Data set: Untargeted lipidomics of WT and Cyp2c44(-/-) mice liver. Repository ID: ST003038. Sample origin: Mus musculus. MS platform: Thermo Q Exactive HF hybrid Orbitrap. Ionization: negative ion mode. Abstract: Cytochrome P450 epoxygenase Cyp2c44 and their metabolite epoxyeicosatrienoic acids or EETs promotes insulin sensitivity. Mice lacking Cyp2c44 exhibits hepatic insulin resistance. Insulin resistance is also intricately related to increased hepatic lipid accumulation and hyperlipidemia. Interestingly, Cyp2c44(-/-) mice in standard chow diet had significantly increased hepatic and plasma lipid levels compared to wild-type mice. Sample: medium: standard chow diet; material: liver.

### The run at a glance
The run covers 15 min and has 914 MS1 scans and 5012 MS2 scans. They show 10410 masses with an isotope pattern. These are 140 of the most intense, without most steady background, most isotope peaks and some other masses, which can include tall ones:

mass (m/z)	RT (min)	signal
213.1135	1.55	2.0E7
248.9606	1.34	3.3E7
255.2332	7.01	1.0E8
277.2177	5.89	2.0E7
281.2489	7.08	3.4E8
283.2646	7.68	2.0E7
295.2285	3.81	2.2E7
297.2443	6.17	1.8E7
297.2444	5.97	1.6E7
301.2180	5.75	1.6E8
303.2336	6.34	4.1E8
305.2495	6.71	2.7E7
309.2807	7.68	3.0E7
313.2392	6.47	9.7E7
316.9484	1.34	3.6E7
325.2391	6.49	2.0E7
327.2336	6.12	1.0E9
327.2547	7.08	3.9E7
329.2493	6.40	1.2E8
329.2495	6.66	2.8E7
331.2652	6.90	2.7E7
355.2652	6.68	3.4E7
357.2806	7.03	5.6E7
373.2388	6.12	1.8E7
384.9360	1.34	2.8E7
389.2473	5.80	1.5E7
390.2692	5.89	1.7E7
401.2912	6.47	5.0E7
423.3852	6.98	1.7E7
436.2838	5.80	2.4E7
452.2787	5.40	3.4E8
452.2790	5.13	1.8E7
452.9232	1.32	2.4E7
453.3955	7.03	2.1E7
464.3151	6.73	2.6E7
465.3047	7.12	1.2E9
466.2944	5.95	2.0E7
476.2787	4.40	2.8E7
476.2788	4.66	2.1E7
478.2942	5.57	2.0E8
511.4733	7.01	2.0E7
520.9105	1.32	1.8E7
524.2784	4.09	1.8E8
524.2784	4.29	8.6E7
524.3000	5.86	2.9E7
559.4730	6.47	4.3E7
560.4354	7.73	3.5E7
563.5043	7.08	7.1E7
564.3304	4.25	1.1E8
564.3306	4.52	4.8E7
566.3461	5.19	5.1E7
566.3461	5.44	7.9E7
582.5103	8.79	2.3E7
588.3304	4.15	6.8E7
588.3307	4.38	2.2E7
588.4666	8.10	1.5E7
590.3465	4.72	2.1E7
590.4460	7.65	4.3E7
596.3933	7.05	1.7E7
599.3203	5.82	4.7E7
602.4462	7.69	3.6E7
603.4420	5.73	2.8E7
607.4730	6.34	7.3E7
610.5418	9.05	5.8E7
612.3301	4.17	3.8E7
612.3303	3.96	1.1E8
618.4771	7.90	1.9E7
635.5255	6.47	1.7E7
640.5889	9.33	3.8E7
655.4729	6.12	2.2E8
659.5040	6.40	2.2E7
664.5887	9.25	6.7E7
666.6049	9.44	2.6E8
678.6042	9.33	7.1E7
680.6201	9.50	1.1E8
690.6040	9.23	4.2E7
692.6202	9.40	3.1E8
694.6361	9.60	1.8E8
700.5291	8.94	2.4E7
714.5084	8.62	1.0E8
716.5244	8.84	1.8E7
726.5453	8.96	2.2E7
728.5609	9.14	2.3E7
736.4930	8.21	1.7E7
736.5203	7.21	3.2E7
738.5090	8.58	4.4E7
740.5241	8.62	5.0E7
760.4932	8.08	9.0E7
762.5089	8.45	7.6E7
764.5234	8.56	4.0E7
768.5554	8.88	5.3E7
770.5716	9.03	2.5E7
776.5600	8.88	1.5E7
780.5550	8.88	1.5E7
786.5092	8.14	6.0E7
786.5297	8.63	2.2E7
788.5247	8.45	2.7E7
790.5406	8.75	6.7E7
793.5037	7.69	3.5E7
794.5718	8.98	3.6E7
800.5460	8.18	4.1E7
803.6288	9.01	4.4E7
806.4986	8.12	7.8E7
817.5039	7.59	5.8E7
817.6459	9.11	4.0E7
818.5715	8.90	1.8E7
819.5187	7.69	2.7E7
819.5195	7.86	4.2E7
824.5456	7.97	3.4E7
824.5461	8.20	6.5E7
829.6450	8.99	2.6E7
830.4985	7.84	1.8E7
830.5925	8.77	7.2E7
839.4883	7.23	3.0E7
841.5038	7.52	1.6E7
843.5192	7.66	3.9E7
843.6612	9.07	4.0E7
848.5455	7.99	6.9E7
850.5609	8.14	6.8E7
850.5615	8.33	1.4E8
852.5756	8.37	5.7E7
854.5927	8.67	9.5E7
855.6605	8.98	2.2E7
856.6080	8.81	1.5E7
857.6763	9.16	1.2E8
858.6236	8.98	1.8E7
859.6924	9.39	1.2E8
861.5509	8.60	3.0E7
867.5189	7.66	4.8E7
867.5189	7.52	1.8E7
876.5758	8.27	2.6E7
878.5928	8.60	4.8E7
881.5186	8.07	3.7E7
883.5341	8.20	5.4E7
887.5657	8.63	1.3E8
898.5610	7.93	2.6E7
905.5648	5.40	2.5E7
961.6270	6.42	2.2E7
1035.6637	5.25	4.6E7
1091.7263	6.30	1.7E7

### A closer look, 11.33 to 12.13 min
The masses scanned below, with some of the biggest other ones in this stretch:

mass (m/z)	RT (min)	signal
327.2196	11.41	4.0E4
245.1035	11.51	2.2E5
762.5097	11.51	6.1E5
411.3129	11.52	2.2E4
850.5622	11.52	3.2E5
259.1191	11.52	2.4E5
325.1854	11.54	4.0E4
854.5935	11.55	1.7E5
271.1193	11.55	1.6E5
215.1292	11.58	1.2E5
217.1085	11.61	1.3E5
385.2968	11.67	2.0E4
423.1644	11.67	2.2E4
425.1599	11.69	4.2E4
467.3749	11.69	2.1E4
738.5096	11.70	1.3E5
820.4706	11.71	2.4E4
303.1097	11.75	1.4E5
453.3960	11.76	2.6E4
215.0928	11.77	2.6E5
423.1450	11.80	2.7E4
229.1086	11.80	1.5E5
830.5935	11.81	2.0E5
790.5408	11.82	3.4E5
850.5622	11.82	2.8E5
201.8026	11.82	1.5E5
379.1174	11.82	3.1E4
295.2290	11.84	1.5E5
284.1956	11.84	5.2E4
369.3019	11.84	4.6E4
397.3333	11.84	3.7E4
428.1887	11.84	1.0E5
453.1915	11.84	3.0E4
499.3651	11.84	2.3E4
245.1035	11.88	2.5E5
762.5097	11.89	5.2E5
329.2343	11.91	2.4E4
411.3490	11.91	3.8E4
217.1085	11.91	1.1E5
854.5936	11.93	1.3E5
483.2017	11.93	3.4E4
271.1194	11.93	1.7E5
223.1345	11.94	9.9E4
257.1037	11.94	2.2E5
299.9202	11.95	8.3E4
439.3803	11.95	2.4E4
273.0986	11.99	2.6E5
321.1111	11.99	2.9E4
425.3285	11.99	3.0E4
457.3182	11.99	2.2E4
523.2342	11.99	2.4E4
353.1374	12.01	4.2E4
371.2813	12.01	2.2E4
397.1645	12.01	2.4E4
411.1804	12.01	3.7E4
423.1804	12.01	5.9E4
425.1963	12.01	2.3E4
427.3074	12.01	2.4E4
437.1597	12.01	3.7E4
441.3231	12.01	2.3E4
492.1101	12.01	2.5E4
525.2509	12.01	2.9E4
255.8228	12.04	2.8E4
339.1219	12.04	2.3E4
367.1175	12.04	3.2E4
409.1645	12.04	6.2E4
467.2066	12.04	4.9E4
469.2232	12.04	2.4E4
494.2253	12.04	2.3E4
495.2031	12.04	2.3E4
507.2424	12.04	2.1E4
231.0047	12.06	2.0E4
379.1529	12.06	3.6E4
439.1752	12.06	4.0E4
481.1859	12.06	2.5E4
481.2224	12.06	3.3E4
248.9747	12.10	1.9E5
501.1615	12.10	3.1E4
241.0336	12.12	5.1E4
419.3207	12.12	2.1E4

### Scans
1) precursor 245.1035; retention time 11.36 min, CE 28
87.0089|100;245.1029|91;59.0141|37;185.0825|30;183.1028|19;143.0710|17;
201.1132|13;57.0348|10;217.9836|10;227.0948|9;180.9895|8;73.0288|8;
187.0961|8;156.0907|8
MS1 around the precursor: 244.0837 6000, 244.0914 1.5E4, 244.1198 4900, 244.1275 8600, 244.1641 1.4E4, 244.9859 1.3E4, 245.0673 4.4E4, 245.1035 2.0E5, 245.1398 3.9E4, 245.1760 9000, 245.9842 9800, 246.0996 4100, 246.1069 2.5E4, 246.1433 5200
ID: Composition C11H17O6-; not identified further. (p = 1.00).
Assigned peaks: m/z 245.1029 precursor | m/z 201.1132 C10H17O4- | m/z 185.0825 C9H13O4- | m/z 183.1028 C10H15O3- | m/z 143.0710 C7H11O3- | m/z 87.0089 C3H3O3- | m/z 73.0288 C3H5O2- | m/z 59.0141 C2H3O2- | m/z 57.0348 C3H5O-

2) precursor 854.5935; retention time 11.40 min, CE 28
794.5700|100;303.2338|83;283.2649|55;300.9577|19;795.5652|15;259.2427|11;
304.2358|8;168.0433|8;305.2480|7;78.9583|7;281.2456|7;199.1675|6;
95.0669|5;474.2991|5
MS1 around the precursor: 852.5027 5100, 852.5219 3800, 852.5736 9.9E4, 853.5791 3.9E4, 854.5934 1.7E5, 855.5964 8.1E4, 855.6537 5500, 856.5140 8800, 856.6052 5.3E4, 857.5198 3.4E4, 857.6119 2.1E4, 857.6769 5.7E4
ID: [M+HCOO]- of PC 18:0_20:4, C46H84NO8P (rule-based lipid annotation). Chain lengths come from the fragments; sn-positions and double-bond positions are open.
Assigned peaks: m/z 794.5700 C45H81NO8P- | m/z 474.2991 C24H45NO6P- | m/z 305.2480 C20H33O2- | m/z 303.2338 C20H31O2- | m/z 283.2649 C18H35O2- | m/z 259.2427 C19H31- | m/z 168.0433 C4H11NO4P- | m/z 78.9583 O3P-

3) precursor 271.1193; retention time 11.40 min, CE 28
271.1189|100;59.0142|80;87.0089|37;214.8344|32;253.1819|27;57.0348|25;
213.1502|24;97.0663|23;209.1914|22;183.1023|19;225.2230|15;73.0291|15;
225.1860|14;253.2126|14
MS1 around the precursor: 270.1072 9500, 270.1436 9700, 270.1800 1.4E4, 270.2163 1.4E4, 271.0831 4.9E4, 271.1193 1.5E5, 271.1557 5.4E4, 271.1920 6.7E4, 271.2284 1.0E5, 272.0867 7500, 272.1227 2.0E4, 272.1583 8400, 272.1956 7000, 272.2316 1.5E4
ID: Composition C13H19O6-; not identified further. (p = 0.98).
Assigned peaks: m/z 271.1189 precursor | m/z 183.1023 C10H15O3- | m/z 97.0663 C6H9O- | m/z 87.0089 C3H3O3- | m/z 73.0291 C3H5O2- | m/z 59.0142 C2H3O2- | m/z 57.0348 C3H5O-

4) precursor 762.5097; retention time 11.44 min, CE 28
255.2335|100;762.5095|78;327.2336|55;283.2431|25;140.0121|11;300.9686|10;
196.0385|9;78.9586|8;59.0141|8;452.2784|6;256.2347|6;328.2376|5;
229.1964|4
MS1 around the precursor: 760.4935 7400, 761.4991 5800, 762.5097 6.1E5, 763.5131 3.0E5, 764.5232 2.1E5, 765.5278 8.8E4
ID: Level 3: PE 16:0_22:6 | C43H74NO8P | [M-H]-.
Assigned peaks: m/z 762.5095 precursor | m/z 452.2784 C21H43NO7P- | m/z 327.2336 C22H31O2- | m/z 283.2431 C21H31- | m/z 255.2335 C16H31O2- | m/z 229.1964 C17H25- | m/z 196.0385 C5H11NO5P- | m/z 140.0121 C2H7NO4P- | m/z 78.9586 O3P- | m/z 59.0141 C2H3O2-

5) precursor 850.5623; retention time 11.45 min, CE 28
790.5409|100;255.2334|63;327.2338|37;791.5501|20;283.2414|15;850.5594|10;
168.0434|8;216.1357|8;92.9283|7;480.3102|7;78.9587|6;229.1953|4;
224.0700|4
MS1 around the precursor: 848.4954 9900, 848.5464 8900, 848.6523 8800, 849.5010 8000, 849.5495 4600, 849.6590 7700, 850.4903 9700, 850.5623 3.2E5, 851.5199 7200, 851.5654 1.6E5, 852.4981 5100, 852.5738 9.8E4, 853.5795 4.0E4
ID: phosphatidylcholine; PC 16:0_22:6; C46H80NO8P; [M+HCOO]-. Chain lengths come from the fragments; sn-positions and double-bond positions are open.
Assigned peaks: m/z 850.5594 precursor | m/z 791.5501 C45H78NO8P-• | m/z 790.5409 C45H77NO8P- | m/z 480.3102 C23H47NO7P- | m/z 327.2338 C22H31O2- | m/z 255.2334 C16H31O2- | m/z 224.0700 C7H15NO5P- | m/z 168.0434 C4H11NO4P- | m/z 78.9587 O3P-

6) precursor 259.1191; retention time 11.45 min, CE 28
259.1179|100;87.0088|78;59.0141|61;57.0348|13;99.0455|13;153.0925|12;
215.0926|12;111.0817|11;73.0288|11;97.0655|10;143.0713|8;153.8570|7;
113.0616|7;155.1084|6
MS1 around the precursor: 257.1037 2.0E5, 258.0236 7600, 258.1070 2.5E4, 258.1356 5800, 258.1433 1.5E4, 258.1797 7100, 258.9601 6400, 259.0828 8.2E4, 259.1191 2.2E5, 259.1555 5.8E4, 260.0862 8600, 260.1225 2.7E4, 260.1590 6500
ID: Composition C12H19O6-; not identified further. (p = 1.00).
Assigned peaks: m/z 259.1179 precursor | m/z 215.0926 C10H15O5- | m/z 155.1084 C9H15O2- | m/z 153.0925 C9H13O2- | m/z 143.0713 C7H11O3- | m/z 113.0616 C6H9O2- | m/z 111.0817 C7H11O- | m/z 99.0455 C5H7O2- | m/z 97.0655 C6H9O- | m/z 87.0088 C3H3O3- | m/z 73.0288 C3H5O2- | m/z 59.0141 C2H3O2- | m/z 57.0348 C3H5O-

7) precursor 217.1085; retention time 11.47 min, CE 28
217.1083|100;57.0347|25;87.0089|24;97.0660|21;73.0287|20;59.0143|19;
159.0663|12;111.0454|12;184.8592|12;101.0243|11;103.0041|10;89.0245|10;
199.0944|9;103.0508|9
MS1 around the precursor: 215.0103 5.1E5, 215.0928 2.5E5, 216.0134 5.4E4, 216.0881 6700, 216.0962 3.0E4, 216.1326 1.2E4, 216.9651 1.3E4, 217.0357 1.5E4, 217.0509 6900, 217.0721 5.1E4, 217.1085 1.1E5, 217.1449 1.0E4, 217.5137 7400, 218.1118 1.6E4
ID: Composition C10H17O5-; not identified further. (p = 0.99).
Assigned peaks: m/z 217.1083 precursor | m/z 159.0663 C7H11O4- | m/z 111.0454 C6H7O2- | m/z 103.0041 C3H3O4- | m/z 101.0243 C4H5O3- | m/z 97.0660 C6H9O- | m/z 89.0245 C3H5O3- | m/z 87.0089 C3H3O3- | m/z 73.0287 C3H5O2- | m/z 59.0143 C2H3O2- | m/z 57.0347 C3H5O-

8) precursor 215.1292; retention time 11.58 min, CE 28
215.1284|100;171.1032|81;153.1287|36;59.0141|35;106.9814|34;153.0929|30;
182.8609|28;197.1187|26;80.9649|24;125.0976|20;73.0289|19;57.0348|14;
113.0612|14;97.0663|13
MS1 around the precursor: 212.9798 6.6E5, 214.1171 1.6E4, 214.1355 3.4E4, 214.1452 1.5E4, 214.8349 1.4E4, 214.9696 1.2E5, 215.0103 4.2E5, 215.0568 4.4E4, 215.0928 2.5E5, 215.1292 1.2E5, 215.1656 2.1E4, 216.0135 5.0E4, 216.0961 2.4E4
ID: Composition C11H19O4-; not identified further. (p = 1.00).
Assigned peaks: m/z 215.1284 precursor | m/z 197.1187 C11H17O3- | m/z 171.1032 C9H15O3- | m/z 153.1287 C10H17O- | m/z 153.0929 C9H13O2- | m/z 125.0976 C8H13O- | m/z 113.0612 C6H9O2- | m/z 97.0663 C6H9O- | m/z 73.0289 C3H5O2- | m/z 59.0141 C2H3O2- | m/z 57.0348 C3H5O-

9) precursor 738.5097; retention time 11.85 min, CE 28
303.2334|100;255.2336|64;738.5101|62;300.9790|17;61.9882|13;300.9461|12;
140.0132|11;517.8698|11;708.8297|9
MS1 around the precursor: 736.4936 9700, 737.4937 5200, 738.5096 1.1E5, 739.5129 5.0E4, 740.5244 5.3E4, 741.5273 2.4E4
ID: phosphatidylethanolamine; PE 16:0_20:4; C41H74NO8P; [M-H]-.
Assigned peaks: m/z 738.5101 precursor | m/z 303.2334 C20H31O2- | m/z 255.2336 C16H31O2-

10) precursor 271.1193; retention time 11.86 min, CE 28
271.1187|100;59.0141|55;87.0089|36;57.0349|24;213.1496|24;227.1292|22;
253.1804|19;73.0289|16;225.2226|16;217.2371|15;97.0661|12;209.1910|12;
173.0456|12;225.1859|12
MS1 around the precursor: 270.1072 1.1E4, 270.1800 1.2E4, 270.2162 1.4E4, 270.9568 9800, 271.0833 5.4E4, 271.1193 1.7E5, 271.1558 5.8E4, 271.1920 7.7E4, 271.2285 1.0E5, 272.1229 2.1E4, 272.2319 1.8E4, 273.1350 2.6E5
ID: Composition C13H19O6-; not identified further. (p = 0.98).
Assigned peaks: m/z 271.1187 precursor | m/z 227.1292 C12H19O4- | m/z 173.0456 C7H9O5- | m/z 97.0661 C6H9O- | m/z 87.0089 C3H3O3- | m/z 73.0289 C3H5O2- | m/z 59.0141 C2H3O2- | m/z 57.0349 C3H5O-

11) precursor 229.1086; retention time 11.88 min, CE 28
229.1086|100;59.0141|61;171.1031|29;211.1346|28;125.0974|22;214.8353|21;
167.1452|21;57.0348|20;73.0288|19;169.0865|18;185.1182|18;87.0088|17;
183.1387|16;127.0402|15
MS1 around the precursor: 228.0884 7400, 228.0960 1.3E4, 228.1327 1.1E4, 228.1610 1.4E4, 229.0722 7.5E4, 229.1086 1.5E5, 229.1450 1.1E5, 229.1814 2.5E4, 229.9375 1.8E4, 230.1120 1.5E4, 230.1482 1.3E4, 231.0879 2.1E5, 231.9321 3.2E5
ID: Composition C11H17O5-; not identified further. (p = 0.98).
Assigned peaks: m/z 229.1086 precursor | m/z 185.1182 C10H17O3- | m/z 171.1031 C9H15O3- | m/z 169.0865 C9H13O3- | m/z 127.0402 C6H7O3- | m/z 125.0974 C8H13O- | m/z 87.0088 C3H3O3- | m/z 73.0288 C3H5O2- | m/z 59.0141 C2H3O2- | m/z 57.0348 C3H5O-

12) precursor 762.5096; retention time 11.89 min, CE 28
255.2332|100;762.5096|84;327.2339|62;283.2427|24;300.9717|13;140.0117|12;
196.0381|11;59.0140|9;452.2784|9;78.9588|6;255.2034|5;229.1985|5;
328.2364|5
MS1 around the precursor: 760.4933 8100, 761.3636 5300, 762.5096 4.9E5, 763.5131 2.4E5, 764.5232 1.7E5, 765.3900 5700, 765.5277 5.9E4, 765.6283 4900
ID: Fragments are those of a phosphatidylethanolamine. Mass fits PE 16:0_22:6, C43H74NO8P, as [M-H]-.
Assigned peaks: m/z 762.5096 precursor | m/z 452.2784 C21H43NO7P- | m/z 327.2339 C22H31O2- | m/z 283.2427 C21H31- | m/z 255.2332 C16H31O2- | m/z 196.0381 C5H11NO5P- | m/z 140.0117 C2H7NO4P- | m/z 78.9588 O3P- | m/z 59.0140 C2H3O2-

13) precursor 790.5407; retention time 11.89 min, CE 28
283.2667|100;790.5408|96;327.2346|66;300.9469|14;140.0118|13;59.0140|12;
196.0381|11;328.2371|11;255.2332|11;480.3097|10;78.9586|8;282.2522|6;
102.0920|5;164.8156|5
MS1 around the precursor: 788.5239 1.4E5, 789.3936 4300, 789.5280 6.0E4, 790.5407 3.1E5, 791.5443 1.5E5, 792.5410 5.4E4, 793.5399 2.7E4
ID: Level 3: PE 18:0_22:6 | C45H78NO8P | [M-H]-.
Assigned peaks: m/z 790.5408 precursor | m/z 480.3097 C23H47NO7P- | m/z 327.2346 C22H31O2- | m/z 255.2332 C16H31O2- | m/z 196.0381 C5H11NO5P- | m/z 140.0118 C2H7NO4P- | m/z 102.0920 C5H12NO- | m/z 78.9586 O3P- | m/z 59.0140 C2H3O2-

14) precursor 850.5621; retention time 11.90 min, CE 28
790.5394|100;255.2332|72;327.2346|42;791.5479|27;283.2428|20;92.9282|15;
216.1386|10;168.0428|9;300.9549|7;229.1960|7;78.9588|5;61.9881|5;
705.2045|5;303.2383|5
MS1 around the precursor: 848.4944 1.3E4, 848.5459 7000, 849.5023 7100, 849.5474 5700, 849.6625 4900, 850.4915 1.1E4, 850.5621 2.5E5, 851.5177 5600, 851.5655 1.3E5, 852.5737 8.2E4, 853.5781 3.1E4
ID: Fragments are those of a phosphatidylcholine. Mass fits PC 16:0_22:6, C46H80NO8P, as [M+HCOO]-.
Assigned peaks: m/z 791.5479 C45H78NO8P-• | m/z 790.5394 C45H77NO8P- | m/z 327.2346 C22H31O2- | m/z 283.2428 C21H31- | m/z 255.2332 C16H31O2- | m/z 229.1960 C17H25- | m/z 168.0428 C4H11NO4P- | m/z 78.9588 O3P-

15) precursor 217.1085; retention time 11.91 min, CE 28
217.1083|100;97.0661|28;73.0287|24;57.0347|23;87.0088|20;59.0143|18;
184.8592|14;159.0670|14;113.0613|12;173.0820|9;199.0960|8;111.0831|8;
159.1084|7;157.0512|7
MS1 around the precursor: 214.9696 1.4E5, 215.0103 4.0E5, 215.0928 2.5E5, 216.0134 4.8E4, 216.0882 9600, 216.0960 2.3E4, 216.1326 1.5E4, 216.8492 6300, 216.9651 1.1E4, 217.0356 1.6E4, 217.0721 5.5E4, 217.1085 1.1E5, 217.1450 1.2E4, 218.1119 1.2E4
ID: Composition C10H17O5-; not identified further. (p = 0.99).
Assigned peaks: m/z 217.1083 precursor | m/z 173.0820 C8H13O4- | m/z 159.0670 C7H11O4- | m/z 157.0512 C7H9O4- | m/z 113.0613 C6H9O2- | m/z 97.0661 C6H9O- | m/z 87.0088 C3H3O3- | m/z 73.0287 C3H5O2- | m/z 59.0143 C2H3O2- | m/z 57.0347 C3H5O-

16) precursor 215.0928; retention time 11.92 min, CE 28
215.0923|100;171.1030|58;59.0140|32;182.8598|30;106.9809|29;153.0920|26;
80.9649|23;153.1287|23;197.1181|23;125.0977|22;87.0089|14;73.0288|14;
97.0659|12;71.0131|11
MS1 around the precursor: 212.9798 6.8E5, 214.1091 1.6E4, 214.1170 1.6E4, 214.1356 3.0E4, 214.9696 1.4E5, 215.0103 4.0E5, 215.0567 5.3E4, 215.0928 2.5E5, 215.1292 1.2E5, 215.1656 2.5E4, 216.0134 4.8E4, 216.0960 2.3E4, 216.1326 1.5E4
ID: Composition C10H15O5-; not identified further. (p = 1.00).
Assigned peaks: m/z 215.0923 precursor | m/z 171.1030 C9H15O3- | m/z 153.0920 C9H13O2- | m/z 125.0977 C8H13O- | m/z 97.0659 C6H9O- | m/z 87.0089 C3H3O3- | m/z 73.0288 C3H5O2- | m/z 71.0131 C3H3O2- | m/z 59.0140 C2H3O2-

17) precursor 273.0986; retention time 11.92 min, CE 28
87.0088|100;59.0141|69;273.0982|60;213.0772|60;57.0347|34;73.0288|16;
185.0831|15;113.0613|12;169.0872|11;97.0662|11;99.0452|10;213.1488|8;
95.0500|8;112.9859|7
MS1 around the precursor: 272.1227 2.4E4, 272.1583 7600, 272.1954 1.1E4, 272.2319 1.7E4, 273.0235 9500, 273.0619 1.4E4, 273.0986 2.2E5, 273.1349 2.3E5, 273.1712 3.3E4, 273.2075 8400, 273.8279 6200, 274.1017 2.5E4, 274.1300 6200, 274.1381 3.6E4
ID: Composition C12H17O7-; not identified further. (p = 0.99).
Assigned peaks: m/z 273.0982 precursor | m/z 213.0772 C10H13O5- | m/z 185.0831 C9H13O4- | m/z 169.0872 C9H13O3- | m/z 113.0613 C6H9O2- | m/z 99.0452 C5H7O2- | m/z 97.0662 C6H9O- | m/z 95.0500 C6H7O- | m/z 87.0088 C3H3O3- | m/z 73.0288 C3H5O2- | m/z 59.0141 C2H3O2- | m/z 57.0347 C3H5O-

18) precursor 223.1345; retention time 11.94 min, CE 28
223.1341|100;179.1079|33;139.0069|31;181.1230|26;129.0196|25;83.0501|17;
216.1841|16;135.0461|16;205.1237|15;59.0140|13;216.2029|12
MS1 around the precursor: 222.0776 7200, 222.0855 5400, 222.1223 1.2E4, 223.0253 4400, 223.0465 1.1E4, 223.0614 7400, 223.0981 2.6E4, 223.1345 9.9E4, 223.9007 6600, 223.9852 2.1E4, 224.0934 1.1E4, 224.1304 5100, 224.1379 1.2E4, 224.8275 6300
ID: Composition C13H19O3-; not identified further. (p = 0.99).
Assigned peaks: m/z 223.1341 precursor | m/z 205.1237 C13H17O2- | m/z 181.1230 C11H17O2- | m/z 179.1079 C11H15O2- | m/z 135.0461 C8H7O2- | m/z 83.0501 C5H7O- | m/z 59.0140 C2H3O2-

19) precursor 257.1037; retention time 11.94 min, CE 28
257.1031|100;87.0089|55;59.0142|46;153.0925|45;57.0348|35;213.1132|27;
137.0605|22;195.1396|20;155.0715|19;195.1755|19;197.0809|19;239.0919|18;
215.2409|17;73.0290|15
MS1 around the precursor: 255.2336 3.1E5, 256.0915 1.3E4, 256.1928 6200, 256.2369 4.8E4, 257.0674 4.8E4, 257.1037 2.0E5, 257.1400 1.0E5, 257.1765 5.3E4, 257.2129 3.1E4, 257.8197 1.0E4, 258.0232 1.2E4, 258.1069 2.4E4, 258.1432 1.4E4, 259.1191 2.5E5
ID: Composition C12H17O6-; not identified further. (p = 0.99).
Assigned peaks: m/z 257.1031 precursor | m/z 239.0919 C12H15O5- | m/z 213.1132 C11H17O4- | m/z 155.0715 C8H11O3- | m/z 153.0925 C9H13O2- | m/z 137.0605 C8H9O2- | m/z 87.0089 C3H3O3- | m/z 73.0290 C3H5O2- | m/z 59.0142 C2H3O2- | m/z 57.0348 C3H5O-

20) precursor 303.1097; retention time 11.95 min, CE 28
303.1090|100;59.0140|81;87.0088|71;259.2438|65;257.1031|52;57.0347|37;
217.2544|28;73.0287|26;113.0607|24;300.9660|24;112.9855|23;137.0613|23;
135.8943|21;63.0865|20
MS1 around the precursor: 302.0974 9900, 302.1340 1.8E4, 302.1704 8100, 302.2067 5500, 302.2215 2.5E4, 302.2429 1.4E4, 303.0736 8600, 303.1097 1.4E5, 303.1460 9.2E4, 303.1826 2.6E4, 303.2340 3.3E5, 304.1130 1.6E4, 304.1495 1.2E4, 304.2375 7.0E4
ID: Composition C13H19O8-; not identified further. This ion alone may not settle the call. (p = 0.97).
Assigned peaks: m/z 303.1090 precursor | m/z 257.1031 C12H17O6- | m/z 137.0613 C8H9O2- | m/z 113.0607 C6H9O2- | m/z 87.0088 C3H3O3- | m/z 73.0287 C3H5O2- | m/z 59.0140 C2H3O2- | m/z 57.0347 C3H5O-

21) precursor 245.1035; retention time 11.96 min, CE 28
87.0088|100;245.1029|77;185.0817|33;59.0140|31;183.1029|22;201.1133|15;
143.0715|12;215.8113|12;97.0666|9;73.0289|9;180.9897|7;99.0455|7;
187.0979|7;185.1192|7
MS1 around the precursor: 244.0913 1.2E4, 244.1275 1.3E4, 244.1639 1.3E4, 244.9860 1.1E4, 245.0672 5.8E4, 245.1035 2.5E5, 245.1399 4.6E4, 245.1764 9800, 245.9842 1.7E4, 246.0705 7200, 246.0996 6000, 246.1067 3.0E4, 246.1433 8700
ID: Composition C11H17O6-; not identified further. (p = 1.00).
Assigned peaks: m/z 245.1029 precursor | m/z 201.1133 C10H17O4- | m/z 187.0979 C9H15O4- | m/z 185.0817 C9H13O4- | m/z 183.1029 C10H15O3- | m/z 143.0715 C7H11O3- | m/z 99.0455 C5H7O2- | m/z 97.0666 C6H9O- | m/z 87.0088 C3H3O3- | m/z 73.0289 C3H5O2- | m/z 59.0140 C2H3O2-

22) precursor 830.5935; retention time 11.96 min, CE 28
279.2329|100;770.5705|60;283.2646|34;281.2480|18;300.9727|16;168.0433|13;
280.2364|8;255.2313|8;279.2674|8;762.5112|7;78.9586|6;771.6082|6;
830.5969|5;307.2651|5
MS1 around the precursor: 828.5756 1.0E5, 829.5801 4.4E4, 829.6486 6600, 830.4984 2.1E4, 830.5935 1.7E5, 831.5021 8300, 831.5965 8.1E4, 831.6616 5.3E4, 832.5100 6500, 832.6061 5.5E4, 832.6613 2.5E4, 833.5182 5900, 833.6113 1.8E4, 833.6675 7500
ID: PC 36:2, C44H84NO8P, [M+HCOO]-; phosphatidylcholine by its class-specific fragments.
Assigned peaks: m/z 830.5969 precursor | m/z 770.5705 C43H81NO8P- | m/z 307.2651 C20H35O2- | m/z 283.2646 C18H35O2- | m/z 281.2480 C18H33O2- | m/z 279.2329 C18H31O2- | m/z 168.0433 C4H11NO4P- | m/z 78.9586 O3P-

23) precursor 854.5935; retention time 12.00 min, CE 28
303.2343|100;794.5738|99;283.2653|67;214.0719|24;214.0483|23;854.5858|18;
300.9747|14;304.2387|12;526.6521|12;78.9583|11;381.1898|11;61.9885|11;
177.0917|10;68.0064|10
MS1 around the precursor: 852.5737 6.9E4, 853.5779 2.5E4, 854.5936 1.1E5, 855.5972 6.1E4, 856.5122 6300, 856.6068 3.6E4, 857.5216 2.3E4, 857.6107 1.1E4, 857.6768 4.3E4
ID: Level 3: PC 18:0_20:4 | C46H84NO8P | [M+HCOO]-.
Assigned peaks: m/z 854.5858 precursor | m/z 794.5738 C45H81NO8P- | m/z 303.2343 C20H31O2- | m/z 300.9747 C10H6O9P- | m/z 283.2653 C18H35O2- | m/z 214.0719 C9H12NO5- | m/z 214.0483 C5H13NO6P- | m/z 177.0917 C11H13O2- | m/z 78.9583 O3P-

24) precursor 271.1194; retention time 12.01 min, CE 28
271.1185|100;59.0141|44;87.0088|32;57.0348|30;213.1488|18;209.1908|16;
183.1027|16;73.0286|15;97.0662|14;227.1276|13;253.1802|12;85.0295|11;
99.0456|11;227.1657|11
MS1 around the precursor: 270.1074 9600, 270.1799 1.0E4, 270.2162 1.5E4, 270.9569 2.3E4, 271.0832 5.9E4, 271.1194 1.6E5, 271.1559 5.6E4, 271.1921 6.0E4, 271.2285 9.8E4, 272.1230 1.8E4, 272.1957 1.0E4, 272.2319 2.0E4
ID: Composition C13H19O6-; not identified further. (p = 0.98).
Assigned peaks: m/z 271.1185 precursor | m/z 183.1027 C10H15O3- | m/z 99.0456 C5H7O2- | m/z 97.0662 C6H9O- | m/z 87.0088 C3H3O3- | m/z 85.0295 C4H5O2- | m/z 59.0141 C2H3O2- | m/z 57.0348 C3H5O-

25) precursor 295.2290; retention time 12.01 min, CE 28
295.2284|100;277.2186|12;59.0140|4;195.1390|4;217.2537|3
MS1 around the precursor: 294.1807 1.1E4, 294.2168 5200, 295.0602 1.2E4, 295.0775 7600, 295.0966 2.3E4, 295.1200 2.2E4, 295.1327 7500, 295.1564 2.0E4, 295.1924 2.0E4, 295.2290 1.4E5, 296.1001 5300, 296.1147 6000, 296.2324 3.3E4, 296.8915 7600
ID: Composition C18H31O3-; not identified further. (p = 1.00).
Assigned peaks: m/z 295.2284 precursor | m/z 277.2186 C18H29O2- | m/z 195.1390 C12H19O2- | m/z 59.0140 C2H3O2-

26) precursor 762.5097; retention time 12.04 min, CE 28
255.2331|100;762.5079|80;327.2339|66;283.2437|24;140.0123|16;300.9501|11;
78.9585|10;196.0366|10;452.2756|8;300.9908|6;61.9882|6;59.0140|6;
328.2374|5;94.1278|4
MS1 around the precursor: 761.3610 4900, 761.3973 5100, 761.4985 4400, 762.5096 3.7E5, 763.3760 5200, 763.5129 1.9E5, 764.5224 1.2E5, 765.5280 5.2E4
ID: Fragments are those of a phosphatidylethanolamine. Mass fits PE 16:0_22:6, C43H74NO8P, as [M-H]-.
Assigned peaks: m/z 762.5079 precursor | m/z 327.2339 C22H31O2- | m/z 283.2437 C21H31- | m/z 255.2331 C16H31O2- | m/z 140.0123 C2H7NO4P- | m/z 78.9585 O3P- | m/z 59.0140 C2H3O2-

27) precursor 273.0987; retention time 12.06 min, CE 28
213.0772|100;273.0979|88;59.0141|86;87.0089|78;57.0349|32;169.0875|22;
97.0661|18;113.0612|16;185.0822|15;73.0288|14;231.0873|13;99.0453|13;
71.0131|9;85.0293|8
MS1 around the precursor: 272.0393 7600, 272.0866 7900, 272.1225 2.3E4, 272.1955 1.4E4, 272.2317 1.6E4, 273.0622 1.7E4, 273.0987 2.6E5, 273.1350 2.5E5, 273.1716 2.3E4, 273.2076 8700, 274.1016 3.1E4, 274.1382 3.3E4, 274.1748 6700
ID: Composition C12H17O7-; not identified further. (p = 0.99).
Assigned peaks: m/z 273.0979 precursor | m/z 231.0873 C10H15O6- | m/z 213.0772 C10H13O5- | m/z 185.0822 C9H13O4- | m/z 169.0875 C9H13O3- | m/z 113.0612 C6H9O2- | m/z 99.0453 C5H7O2- | m/z 97.0661 C6H9O- | m/z 87.0089 C3H3O3- | m/z 85.0293 C4H5O2- | m/z 73.0288 C3H5O2- | m/z 71.0131 C3H3O2- | m/z 59.0141 C2H3O2- | m/z 57.0349 C3H5O-

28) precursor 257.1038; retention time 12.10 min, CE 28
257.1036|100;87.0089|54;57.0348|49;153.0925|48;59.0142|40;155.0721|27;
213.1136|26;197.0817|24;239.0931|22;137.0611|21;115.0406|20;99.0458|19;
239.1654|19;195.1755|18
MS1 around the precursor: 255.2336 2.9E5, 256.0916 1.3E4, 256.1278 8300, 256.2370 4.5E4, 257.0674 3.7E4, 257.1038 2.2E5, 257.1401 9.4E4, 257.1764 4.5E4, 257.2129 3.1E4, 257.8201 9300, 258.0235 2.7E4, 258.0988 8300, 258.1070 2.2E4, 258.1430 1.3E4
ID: Composition C12H17O6-; not identified further. (p = 0.99).
Assigned peaks: m/z 257.1036 precursor | m/z 239.0931 C12H15O5- | m/z 213.1136 C11H17O4- | m/z 197.0817 C10H13O4- | m/z 155.0721 C8H11O3- | m/z 153.0925 C9H13O2- | m/z 137.0611 C8H9O2- | m/z 115.0406 C5H7O3- | m/z 99.0458 C5H7O2- | m/z 87.0089 C3H3O3- | m/z 59.0142 C2H3O2- | m/z 57.0348 C3H5O-

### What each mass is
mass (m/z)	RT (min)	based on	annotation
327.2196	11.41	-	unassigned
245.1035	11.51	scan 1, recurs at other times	C11H17O6- (perhaps background, or a peak's tail)
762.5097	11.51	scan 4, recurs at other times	PE 16:0_22:6, C43H74NO8P [M-H]- (perhaps background, or a peak's tail)
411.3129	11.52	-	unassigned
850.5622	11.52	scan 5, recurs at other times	PC 16:0_22:6, C46H80NO8P [M+HCOO]- (perhaps background, or a peak's tail)
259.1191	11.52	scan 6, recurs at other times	C12H19O6- (perhaps background, or a peak's tail)
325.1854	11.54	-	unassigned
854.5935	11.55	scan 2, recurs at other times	PC 18:0_20:4, C46H84NO8P [M+HCOO]- (perhaps background, or a peak's tail)
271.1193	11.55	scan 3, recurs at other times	C13H19O6- (perhaps background, or a peak's tail)
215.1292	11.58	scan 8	C11H19O4-
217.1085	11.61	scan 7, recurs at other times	C10H17O5- (perhaps background, or a peak's tail)
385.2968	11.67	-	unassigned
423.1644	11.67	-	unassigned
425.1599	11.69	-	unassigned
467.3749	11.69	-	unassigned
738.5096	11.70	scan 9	PE 16:0_20:4, C41H74NO8P [M-H]-
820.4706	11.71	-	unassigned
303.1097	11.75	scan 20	probably C13H19O8-
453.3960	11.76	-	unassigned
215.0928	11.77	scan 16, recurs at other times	C10H15O5- (perhaps background, or a peak's tail)
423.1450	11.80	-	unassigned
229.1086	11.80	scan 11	C11H17O5-
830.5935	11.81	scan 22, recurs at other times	PC 36:2, C44H84NO8P [M+HCOO]- (perhaps background, or a peak's tail)
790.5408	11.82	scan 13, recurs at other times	PE 18:0_22:6, C45H78NO8P [M-H]- (perhaps background, or a peak's tail)
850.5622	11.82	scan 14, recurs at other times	PC 16:0_22:6, C46H80NO8P [M+HCOO]- (perhaps background, or a peak's tail)
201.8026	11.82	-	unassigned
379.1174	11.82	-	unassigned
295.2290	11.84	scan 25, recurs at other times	C18H31O3- (perhaps background, or a peak's tail)
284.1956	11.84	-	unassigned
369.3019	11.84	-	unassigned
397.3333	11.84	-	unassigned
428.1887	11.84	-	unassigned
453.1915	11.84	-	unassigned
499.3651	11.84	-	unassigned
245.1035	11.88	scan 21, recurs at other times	C11H17O6- (perhaps background, or a peak's tail)
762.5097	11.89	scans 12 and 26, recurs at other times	PE 16:0_22:6, C43H74NO8P [M-H]- (perhaps background, or a peak's tail)
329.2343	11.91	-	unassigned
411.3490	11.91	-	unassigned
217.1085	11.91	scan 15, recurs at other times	C10H17O5- (perhaps background, or a peak's tail)
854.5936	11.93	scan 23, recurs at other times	PC 18:0_20:4, C46H84NO8P [M+HCOO]- (perhaps background, or a peak's tail)
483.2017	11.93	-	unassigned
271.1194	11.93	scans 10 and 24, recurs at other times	C13H19O6- (perhaps background, or a peak's tail)
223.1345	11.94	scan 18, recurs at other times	C13H19O3- (perhaps background, or a peak's tail)
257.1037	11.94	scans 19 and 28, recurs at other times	C12H17O6- (perhaps background, or a peak's tail)
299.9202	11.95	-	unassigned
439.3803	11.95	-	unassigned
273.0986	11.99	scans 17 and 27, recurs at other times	C12H17O7- (perhaps background, or a peak's tail)
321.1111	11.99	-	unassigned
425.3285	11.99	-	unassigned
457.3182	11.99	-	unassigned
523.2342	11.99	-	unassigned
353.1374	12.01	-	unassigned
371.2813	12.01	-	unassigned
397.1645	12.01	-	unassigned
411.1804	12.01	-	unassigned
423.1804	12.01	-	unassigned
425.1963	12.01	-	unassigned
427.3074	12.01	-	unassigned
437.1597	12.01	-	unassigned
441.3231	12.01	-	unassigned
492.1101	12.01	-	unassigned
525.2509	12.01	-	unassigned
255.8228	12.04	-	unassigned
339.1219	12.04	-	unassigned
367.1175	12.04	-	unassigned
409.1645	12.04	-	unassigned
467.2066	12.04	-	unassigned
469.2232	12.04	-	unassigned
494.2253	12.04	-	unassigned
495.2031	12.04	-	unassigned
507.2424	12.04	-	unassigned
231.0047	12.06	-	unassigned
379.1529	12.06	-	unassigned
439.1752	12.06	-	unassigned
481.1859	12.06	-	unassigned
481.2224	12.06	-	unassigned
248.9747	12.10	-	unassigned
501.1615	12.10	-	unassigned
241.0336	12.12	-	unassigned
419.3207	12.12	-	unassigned